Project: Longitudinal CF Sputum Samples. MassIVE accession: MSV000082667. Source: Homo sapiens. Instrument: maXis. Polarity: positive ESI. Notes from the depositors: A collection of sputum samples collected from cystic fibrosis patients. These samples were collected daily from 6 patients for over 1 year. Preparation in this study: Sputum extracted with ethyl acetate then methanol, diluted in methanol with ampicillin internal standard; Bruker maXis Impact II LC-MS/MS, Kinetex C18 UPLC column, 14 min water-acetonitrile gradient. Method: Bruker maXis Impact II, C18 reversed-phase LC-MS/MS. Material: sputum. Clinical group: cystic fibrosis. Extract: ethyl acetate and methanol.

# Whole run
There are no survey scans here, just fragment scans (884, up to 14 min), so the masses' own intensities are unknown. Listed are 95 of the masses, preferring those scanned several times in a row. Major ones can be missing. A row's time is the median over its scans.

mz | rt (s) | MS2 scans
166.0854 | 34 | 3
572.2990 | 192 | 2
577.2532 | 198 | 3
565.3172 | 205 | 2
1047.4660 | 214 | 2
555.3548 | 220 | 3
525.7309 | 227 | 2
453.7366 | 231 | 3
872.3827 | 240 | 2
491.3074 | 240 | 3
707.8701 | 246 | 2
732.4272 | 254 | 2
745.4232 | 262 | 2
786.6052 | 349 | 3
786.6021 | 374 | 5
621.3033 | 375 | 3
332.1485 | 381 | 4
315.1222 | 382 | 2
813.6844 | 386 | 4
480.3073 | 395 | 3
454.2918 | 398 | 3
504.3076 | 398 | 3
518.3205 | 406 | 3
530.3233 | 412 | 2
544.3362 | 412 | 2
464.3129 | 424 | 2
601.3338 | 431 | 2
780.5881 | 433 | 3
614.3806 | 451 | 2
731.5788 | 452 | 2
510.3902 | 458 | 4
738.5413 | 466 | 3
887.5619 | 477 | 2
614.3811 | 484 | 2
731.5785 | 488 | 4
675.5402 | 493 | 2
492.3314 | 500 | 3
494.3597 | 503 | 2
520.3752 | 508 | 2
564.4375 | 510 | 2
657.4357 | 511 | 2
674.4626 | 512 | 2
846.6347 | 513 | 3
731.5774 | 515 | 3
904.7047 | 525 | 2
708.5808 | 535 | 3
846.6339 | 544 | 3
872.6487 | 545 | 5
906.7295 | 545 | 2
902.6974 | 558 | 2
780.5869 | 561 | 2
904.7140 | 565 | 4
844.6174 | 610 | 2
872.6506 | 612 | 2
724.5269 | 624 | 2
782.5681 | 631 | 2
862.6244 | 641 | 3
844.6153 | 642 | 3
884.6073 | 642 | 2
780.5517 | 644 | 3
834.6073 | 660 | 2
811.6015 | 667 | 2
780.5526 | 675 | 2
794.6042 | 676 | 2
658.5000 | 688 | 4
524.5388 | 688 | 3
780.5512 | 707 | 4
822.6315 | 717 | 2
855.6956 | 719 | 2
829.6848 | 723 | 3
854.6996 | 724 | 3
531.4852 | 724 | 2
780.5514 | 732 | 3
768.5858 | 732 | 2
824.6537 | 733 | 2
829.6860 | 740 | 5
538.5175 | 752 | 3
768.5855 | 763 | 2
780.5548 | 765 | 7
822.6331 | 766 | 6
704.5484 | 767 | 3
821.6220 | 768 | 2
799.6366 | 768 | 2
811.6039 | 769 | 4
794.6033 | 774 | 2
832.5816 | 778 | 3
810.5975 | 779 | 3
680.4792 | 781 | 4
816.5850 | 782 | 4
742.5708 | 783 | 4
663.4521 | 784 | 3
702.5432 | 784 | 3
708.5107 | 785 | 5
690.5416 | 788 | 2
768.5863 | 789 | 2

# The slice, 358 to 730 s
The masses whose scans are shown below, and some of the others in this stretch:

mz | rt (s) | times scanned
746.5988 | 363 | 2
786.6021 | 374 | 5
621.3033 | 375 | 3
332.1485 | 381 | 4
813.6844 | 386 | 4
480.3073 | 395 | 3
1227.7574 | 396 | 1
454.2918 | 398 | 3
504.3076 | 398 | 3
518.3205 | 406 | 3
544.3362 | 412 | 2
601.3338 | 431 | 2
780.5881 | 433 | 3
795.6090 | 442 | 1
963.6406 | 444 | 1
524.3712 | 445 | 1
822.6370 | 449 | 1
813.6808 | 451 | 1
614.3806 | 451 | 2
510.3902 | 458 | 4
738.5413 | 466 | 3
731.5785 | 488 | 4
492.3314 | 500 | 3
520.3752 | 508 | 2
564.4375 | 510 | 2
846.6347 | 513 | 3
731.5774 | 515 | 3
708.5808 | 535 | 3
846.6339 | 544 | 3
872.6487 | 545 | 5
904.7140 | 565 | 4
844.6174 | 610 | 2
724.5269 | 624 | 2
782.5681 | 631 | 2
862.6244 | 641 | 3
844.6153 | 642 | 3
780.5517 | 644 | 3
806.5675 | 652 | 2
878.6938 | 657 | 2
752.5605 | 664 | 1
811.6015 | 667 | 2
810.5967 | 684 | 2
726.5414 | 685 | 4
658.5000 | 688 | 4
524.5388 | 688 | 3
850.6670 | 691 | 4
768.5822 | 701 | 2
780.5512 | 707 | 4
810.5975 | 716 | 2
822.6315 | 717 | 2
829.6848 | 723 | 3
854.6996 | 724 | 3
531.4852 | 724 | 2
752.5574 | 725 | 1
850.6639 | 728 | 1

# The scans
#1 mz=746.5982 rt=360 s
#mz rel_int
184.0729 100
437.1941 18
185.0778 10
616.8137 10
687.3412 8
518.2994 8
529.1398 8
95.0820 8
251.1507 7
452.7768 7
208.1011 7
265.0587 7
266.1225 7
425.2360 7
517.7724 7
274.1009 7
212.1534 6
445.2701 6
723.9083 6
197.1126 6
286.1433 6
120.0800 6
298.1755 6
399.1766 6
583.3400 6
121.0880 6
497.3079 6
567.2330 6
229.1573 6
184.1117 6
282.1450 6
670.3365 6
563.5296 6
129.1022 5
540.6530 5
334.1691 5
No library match. Formula: undetermined. Fragments with one fitting formula: 129.1022 C6H13N2O+, 120.0800 C8H10N+.

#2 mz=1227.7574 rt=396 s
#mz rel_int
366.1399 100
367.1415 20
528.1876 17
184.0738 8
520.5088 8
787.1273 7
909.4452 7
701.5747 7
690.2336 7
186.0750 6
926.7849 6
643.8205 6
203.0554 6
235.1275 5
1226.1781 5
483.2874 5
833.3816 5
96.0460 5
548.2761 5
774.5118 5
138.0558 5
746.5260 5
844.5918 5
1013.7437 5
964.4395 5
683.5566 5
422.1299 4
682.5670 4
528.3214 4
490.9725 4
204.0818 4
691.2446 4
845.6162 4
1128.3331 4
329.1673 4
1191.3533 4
Best ion formula, uncertain: C60H111N2O23+. Class: Sphingolipids.
Annotated peaks: m/z 909.4452 C39H73O23+; m/z 844.5918 C42H86NO15+; m/z 235.1275 C9H19N2O5+; m/z 186.0750 C8H12NO4+
Candidates for C60H110N2O23 [M+H]+, with the chance of each: Gb4Cer d18:1/16:0, CCCCCCCCCCCCCC=CC(O)C(COC1OC(CO)C(OC2OC(CO)C(OC3OC(CO)C(O)C(OC4OC(CO)C(O)C(O)C4NC(C)=O)C3O)C(O)C2O)C(O)C1O)NC(=O)CCCCCCCCCCCCCCC (15%); GA1 d18:1/16:0, CCCCCCCCCCCCCC=CC(O)C(COC1OC(CO)C(OC2OC(CO)C(OC3OC(CO)C(O)C(OC4OC(CO)C(O)C(O)C4O)C3NC(C)=O)C(O)C2O)C(O)C1O)NC(=O)CCCCCCCCCCCCCCC (8%); GA1 d20:0/14:1, CCCCC=CCCCCCCCC(=O)NC(COC1OC(CO)C(OC2OC(CO)C(OC3OC(CO)C(O)C(OC4OC(CO)C(O)C(O)C4O)C3NC(C)=O)C(O)C2O)C(O)C1O)C(O)CCCCCCCCCCCCCCCCC (6%); GA1 d18:0/28:5, CCCCCCC=CCCCCCCCC(=O)NC(COC1OC(CO)C(OC2OC(CO)C(OC3OC(CO)C(O)C(OC4OC(CO)C(O)C(O)C4O)C3NC(C)=O)C(O)C2O)C(O)C1O)C(O)CCCCCCCCCCCCCCC (6%); GA1 d18:0/32:6, CCCCCCCCCC=CCCCCC(=O)NC(COC1OC(CO)C(OC2OC(CO)C(OC3OC(CO)C(O)C(OC4OC(CO)C(O)C(O)C4O)C3NC(C)=O)C(O)C2O)C(O)C1O)C(O)CCCCCCCCCCCCCCC (4%); other (61%)

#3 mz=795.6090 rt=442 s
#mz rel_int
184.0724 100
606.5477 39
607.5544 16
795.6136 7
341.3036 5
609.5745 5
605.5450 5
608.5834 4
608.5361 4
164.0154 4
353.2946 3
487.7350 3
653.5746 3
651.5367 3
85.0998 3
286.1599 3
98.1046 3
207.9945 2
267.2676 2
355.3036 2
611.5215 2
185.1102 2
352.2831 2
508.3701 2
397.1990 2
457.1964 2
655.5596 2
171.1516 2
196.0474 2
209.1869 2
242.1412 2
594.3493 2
Tentatively the lipid PC O-38:5 (C46H84NO7P, [M+H]+). What was isolated is the M+1 isotope of that ion.

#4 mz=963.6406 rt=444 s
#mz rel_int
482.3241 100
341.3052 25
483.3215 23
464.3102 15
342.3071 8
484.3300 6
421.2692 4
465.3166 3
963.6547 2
Ion formula C46H97N2O14P2+; adduct and structure open. Class: Glycerophospholipids.
Annotated peaks: m/z 464.3102 C23H47NO6P+

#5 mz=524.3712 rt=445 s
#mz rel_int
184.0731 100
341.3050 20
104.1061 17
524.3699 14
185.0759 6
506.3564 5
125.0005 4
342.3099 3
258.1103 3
LPC 18:0, C26H54NO7P, [M+H]+; lysophosphatidylcholine by its class-specific fragments. Branching and the place of the chain on the backbone are not determined.
Annotated peaks: m/z 524.3699 C26H55NO7P+ (precursor); m/z 506.3564 C26H53NO6P+; m/z 341.3050 C21H41O3+; m/z 104.1061 C5H14NO+

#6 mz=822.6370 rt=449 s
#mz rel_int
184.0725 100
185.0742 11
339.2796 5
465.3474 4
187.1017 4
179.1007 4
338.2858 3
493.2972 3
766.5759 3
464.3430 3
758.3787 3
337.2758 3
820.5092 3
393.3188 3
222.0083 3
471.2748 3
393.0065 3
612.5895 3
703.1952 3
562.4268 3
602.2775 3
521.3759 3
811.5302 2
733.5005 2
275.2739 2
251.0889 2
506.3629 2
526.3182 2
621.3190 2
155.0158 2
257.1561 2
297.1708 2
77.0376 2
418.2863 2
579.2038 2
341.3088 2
ether phosphatidylcholine; PC O-40:5; C48H88NO7P; [M+H]+.
Annotated peaks: m/z 465.3474 C28H50O3P+

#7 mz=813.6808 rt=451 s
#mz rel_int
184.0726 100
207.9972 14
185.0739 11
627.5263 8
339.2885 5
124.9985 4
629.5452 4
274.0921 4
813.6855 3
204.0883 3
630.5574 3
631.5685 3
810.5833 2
SM 42:2;O2, C47H93N2O6P, [M+H]+; sphingomyelin by its class-specific fragments.
Annotated peaks: m/z 813.6855 C47H94N2O6P+ (precursor); m/z 339.2885 C21H39O3+

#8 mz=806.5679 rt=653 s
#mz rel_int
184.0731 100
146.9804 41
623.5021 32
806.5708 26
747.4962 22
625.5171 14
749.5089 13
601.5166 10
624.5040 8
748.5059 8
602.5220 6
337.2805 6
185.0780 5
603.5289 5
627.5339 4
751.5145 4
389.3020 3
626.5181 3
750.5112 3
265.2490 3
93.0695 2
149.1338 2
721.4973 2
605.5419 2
Likely formula C46H80NO8P ([M+H]+, ion C46H81NO8P+). Class: Glycerophospholipids.
Annotated peaks: m/z 806.5708 C46H81NO8P+ (precursor); m/z 749.5089 C43H74O8P+; m/z 625.5171 C41H69O4+; m/z 623.5021 C41H67O4+; m/z 603.5289 C39H71O4+; m/z 602.5220 C35H73NO4P+; m/z 601.5166 C39H69O4+

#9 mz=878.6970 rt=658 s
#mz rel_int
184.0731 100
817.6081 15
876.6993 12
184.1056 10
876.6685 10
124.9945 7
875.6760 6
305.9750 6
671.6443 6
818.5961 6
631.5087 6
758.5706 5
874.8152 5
[M+H]+ of PC O-44:5, C52H96NO7P (rule-based lipid annotation).

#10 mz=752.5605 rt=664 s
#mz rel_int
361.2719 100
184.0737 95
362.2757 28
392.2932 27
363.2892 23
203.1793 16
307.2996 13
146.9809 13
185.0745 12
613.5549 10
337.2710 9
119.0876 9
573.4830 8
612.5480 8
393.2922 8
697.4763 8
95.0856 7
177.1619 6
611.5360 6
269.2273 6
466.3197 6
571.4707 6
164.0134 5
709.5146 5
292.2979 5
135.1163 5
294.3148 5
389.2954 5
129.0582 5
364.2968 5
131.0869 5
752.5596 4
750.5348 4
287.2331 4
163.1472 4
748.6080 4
Ion formula C43H79NO7P+; adduct and structure open. Class: Glycerophospholipids.
Annotated peaks: m/z 752.5596 C43H79NO7P+ (precursor); m/z 709.5146 C41H74O7P+; m/z 613.5549 C41H73O3+; m/z 611.5360 C41H71O3+; m/z 573.4830 C37H65O4+; m/z 571.4707 C37H63O4+; m/z 392.2932 C27H38NO+; m/z 363.2892 C23H39O3+; m/z 361.2719 C23H37O3+; m/z 337.2710 C21H37O3+; m/z 294.3148 C20H40N+; m/z 292.2979 C20H38N+; m/z 203.1793 C15H23+; m/z 177.1619 C13H21+; m/z 163.1472 C12H19+; m/z 135.1163 C10H15+; m/z 95.0856 C7H11+

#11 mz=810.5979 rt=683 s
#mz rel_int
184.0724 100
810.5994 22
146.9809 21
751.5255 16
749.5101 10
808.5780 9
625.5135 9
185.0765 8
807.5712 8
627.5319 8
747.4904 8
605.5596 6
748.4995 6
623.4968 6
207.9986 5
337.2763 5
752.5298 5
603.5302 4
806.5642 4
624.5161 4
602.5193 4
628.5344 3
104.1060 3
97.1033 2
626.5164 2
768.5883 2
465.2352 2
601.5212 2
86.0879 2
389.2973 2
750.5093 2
Ion formula C44H86NNaO8P+; adduct and structure open. Class: Glycerophospholipids.
Annotated peaks: m/z 810.5994 C44H86NNaO8P+ (precursor); m/z 623.4968 C34H72O7P+; m/z 146.9809 C2H5NaO4P+

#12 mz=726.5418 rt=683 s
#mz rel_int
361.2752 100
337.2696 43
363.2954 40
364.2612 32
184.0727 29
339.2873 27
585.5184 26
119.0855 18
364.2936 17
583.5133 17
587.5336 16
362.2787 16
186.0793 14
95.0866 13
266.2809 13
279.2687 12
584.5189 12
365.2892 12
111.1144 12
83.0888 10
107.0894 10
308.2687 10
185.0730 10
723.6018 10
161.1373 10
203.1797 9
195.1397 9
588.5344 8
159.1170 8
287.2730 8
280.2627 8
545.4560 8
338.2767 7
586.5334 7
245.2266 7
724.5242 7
Ion formula C41H77NO7P+; adduct and structure open. Class: Glycerophospholipids.
Annotated peaks: m/z 588.5344 C38H70NO3+; m/z 585.5184 C39H69O3+; m/z 364.2612 C25H34NO+; m/z 361.2752 C26H35N+•; m/z 339.2873 C21H39O3+; m/z 287.2730 C21H35+; m/z 280.2627 C18H34NO+; m/z 159.1170 C12H15+; m/z 119.0855 C9H11+

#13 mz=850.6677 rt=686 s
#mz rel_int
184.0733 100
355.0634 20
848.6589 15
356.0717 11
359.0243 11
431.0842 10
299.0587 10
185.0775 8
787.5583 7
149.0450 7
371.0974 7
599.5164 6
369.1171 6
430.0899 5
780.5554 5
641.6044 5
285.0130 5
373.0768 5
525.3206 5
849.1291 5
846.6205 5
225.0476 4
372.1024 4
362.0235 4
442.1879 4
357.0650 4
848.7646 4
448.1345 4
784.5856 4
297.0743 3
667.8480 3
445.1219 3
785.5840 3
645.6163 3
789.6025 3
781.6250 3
Lipid: PC O-42:5 (C50H92NO7P, [M+H]+). Sum composition; the individual chains are not resolved.

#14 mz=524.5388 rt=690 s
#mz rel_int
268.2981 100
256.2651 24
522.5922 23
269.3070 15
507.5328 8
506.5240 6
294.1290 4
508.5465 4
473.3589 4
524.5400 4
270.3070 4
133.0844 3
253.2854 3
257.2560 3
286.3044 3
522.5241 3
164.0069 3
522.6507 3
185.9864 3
Likely formula C34H69NO2 ([M+H]+, ion C34H70NO2+).
Annotated peaks: m/z 524.5400 C34H70NO2+ (precursor); m/z 268.2981 C18H38N+

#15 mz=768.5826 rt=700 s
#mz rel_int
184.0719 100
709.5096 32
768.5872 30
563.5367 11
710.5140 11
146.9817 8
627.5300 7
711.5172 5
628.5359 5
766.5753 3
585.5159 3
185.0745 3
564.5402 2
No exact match. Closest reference: PC 36:1 ([M+Na]+ 810.5983), shifted by -42.0106 (-C2H2O). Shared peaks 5, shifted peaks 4. Formula C42H84NO7P, [M+Na]+. Treat the relationship as a lead only.
Annotated peaks: m/z 768.5872 C42H84NNaO7P+ (precursor); m/z 709.5096 C39H75NaO7P+; m/z 628.5359 C35H76NNaO4P+; m/z 146.9817 C2H5NaO4P+

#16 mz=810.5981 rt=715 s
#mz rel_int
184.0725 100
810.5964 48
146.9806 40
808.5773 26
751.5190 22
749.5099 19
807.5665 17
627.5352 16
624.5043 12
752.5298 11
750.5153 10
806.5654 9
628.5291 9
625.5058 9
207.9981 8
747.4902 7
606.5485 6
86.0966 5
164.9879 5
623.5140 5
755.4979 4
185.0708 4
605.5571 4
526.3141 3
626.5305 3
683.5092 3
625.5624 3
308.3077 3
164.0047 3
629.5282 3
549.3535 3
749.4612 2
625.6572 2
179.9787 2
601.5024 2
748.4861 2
Ion formula C44H86NNaO8P+; adduct and structure open. Class: Glycerophospholipids.
Annotated peaks: m/z 810.5964 C44H86NNaO8P+ (precursor); m/z 751.5190 C41H77NaO8P+; m/z 624.5043 C35H72NNaO4P+; m/z 623.5140 C38H72O4P+; m/z 207.9981 C3H8NNaO6P+; m/z 146.9806 C2H5NaO4P+; m/z 86.0966 C5H12N+

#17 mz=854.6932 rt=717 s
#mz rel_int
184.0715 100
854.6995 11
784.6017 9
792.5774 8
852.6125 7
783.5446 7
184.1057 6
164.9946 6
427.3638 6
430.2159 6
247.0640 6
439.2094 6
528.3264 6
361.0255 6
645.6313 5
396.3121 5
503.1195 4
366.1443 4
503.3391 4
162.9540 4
Lipid: PC O-42:3 (C50H96NO7P, [M+H]+).
Annotated peaks: m/z 854.6995 C50H97NO7P+ (precursor); m/z 645.6313 C47H81+; m/z 164.9946 C4H6O5P+

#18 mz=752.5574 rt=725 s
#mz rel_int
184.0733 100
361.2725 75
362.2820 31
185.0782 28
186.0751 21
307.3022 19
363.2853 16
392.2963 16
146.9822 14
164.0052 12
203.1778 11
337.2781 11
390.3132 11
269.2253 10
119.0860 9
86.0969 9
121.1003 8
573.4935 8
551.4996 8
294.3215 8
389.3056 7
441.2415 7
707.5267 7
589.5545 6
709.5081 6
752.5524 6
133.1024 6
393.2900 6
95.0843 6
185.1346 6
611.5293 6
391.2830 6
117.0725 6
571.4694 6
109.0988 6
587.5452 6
Ion formula C43H79NO7P+; adduct and structure open. Class: Glycerophospholipids.
Annotated peaks: m/z 752.5524 C43H79NO7P+ (precursor); m/z 589.5545 C39H73O3+; m/z 571.4694 C37H63O4+; m/z 551.4996 C35H67O4+; m/z 391.2830 C24H39O4+; m/z 390.3132 C28H40N+; m/z 362.2820 C26H36N+; m/z 361.2725 C23H37O3+; m/z 269.2253 C20H29+; m/z 203.1778 C15H23+; m/z 121.1003 C9H13+; m/z 95.0843 C7H11+; m/z 86.0969 C5H12N+

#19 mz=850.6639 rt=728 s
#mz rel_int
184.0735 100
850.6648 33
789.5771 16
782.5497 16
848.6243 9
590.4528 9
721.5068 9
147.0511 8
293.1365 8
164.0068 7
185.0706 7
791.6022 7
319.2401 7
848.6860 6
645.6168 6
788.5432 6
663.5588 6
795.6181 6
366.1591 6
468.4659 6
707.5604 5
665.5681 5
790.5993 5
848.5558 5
Lipid: PC O-42:5 (C50H92NO7P, [M+H]+).
Annotated peaks: m/z 850.6648 C50H93NO7P+ (precursor); m/z 645.6168 C43H81O3+; m/z 590.4528 C32H65NO6P+; m/z 319.2401 C24H31+

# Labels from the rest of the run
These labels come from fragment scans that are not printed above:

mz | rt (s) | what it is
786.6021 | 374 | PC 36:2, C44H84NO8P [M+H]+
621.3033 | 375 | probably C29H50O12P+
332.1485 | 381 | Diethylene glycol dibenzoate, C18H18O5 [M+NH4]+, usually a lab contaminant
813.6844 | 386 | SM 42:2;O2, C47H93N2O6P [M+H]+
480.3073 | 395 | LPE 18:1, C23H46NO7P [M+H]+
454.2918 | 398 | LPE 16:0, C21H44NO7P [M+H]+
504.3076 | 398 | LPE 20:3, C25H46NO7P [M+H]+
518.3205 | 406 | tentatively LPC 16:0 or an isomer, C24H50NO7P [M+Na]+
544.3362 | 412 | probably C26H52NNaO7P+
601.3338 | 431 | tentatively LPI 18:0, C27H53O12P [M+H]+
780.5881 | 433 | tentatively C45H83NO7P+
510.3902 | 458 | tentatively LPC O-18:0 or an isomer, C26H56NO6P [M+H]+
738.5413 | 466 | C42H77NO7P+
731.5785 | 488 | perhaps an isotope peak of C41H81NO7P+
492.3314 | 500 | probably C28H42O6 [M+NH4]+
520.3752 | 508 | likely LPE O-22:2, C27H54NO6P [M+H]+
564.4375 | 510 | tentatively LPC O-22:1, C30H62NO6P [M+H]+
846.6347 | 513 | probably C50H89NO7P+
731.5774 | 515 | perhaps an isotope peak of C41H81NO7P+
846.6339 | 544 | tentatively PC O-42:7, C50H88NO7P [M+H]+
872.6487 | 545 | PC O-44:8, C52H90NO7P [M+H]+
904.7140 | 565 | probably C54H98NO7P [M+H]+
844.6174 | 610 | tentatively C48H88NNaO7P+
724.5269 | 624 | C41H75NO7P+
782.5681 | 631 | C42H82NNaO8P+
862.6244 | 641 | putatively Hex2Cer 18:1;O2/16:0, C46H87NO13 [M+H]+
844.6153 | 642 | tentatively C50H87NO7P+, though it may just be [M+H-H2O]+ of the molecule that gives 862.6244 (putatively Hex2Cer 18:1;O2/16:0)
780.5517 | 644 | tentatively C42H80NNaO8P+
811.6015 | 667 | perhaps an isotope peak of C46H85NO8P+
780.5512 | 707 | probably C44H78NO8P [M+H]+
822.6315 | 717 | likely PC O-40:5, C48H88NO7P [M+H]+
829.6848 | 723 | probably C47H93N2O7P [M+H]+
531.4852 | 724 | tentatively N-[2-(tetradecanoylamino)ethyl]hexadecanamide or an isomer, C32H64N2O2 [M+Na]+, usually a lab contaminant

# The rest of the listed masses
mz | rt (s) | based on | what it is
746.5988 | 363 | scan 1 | unknown
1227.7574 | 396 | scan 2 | tentatively C60H111N2O23+
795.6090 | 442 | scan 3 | perhaps an isotope peak of C46H85NO7P+
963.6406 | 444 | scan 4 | C46H97N2O14P2+
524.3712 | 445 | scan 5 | LPC 18:0, C26H54NO7P [M+H]+
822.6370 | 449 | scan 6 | PC O-40:5, C48H88NO7P [M+H]+
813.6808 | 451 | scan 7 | SM 42:2;O2, C47H93N2O6P [M+H]+
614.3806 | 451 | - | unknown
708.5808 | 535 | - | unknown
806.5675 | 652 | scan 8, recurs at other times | probably C46H80NO8P [M+H]+ (perhaps background, or a peak's tail)
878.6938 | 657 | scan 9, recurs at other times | PC O-44:5, C52H96NO7P [M+H]+ (perhaps background, or a peak's tail)
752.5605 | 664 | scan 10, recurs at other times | C43H79NO7P+ (perhaps background, or a peak's tail)
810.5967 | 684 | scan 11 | C44H86NNaO8P+
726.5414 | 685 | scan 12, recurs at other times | C41H77NO7P+ (perhaps background, or a peak's tail)
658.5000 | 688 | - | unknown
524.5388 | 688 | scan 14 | probably C34H69NO2 [M+H]+
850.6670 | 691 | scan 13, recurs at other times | PC O-42:5, C50H92NO7P [M+H]+ (perhaps background, or a peak's tail)
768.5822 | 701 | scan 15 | probably C42H84NO7P [M+Na]+
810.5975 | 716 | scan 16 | C44H86NNaO8P+
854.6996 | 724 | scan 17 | PC O-42:3, C50H96NO7P [M+H]+
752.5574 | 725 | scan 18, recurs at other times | C43H79NO7P+ (perhaps background, or a peak's tail)
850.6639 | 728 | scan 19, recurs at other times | PC O-42:5, C50H92NO7P [M+H]+ (perhaps background, or a peak's tail)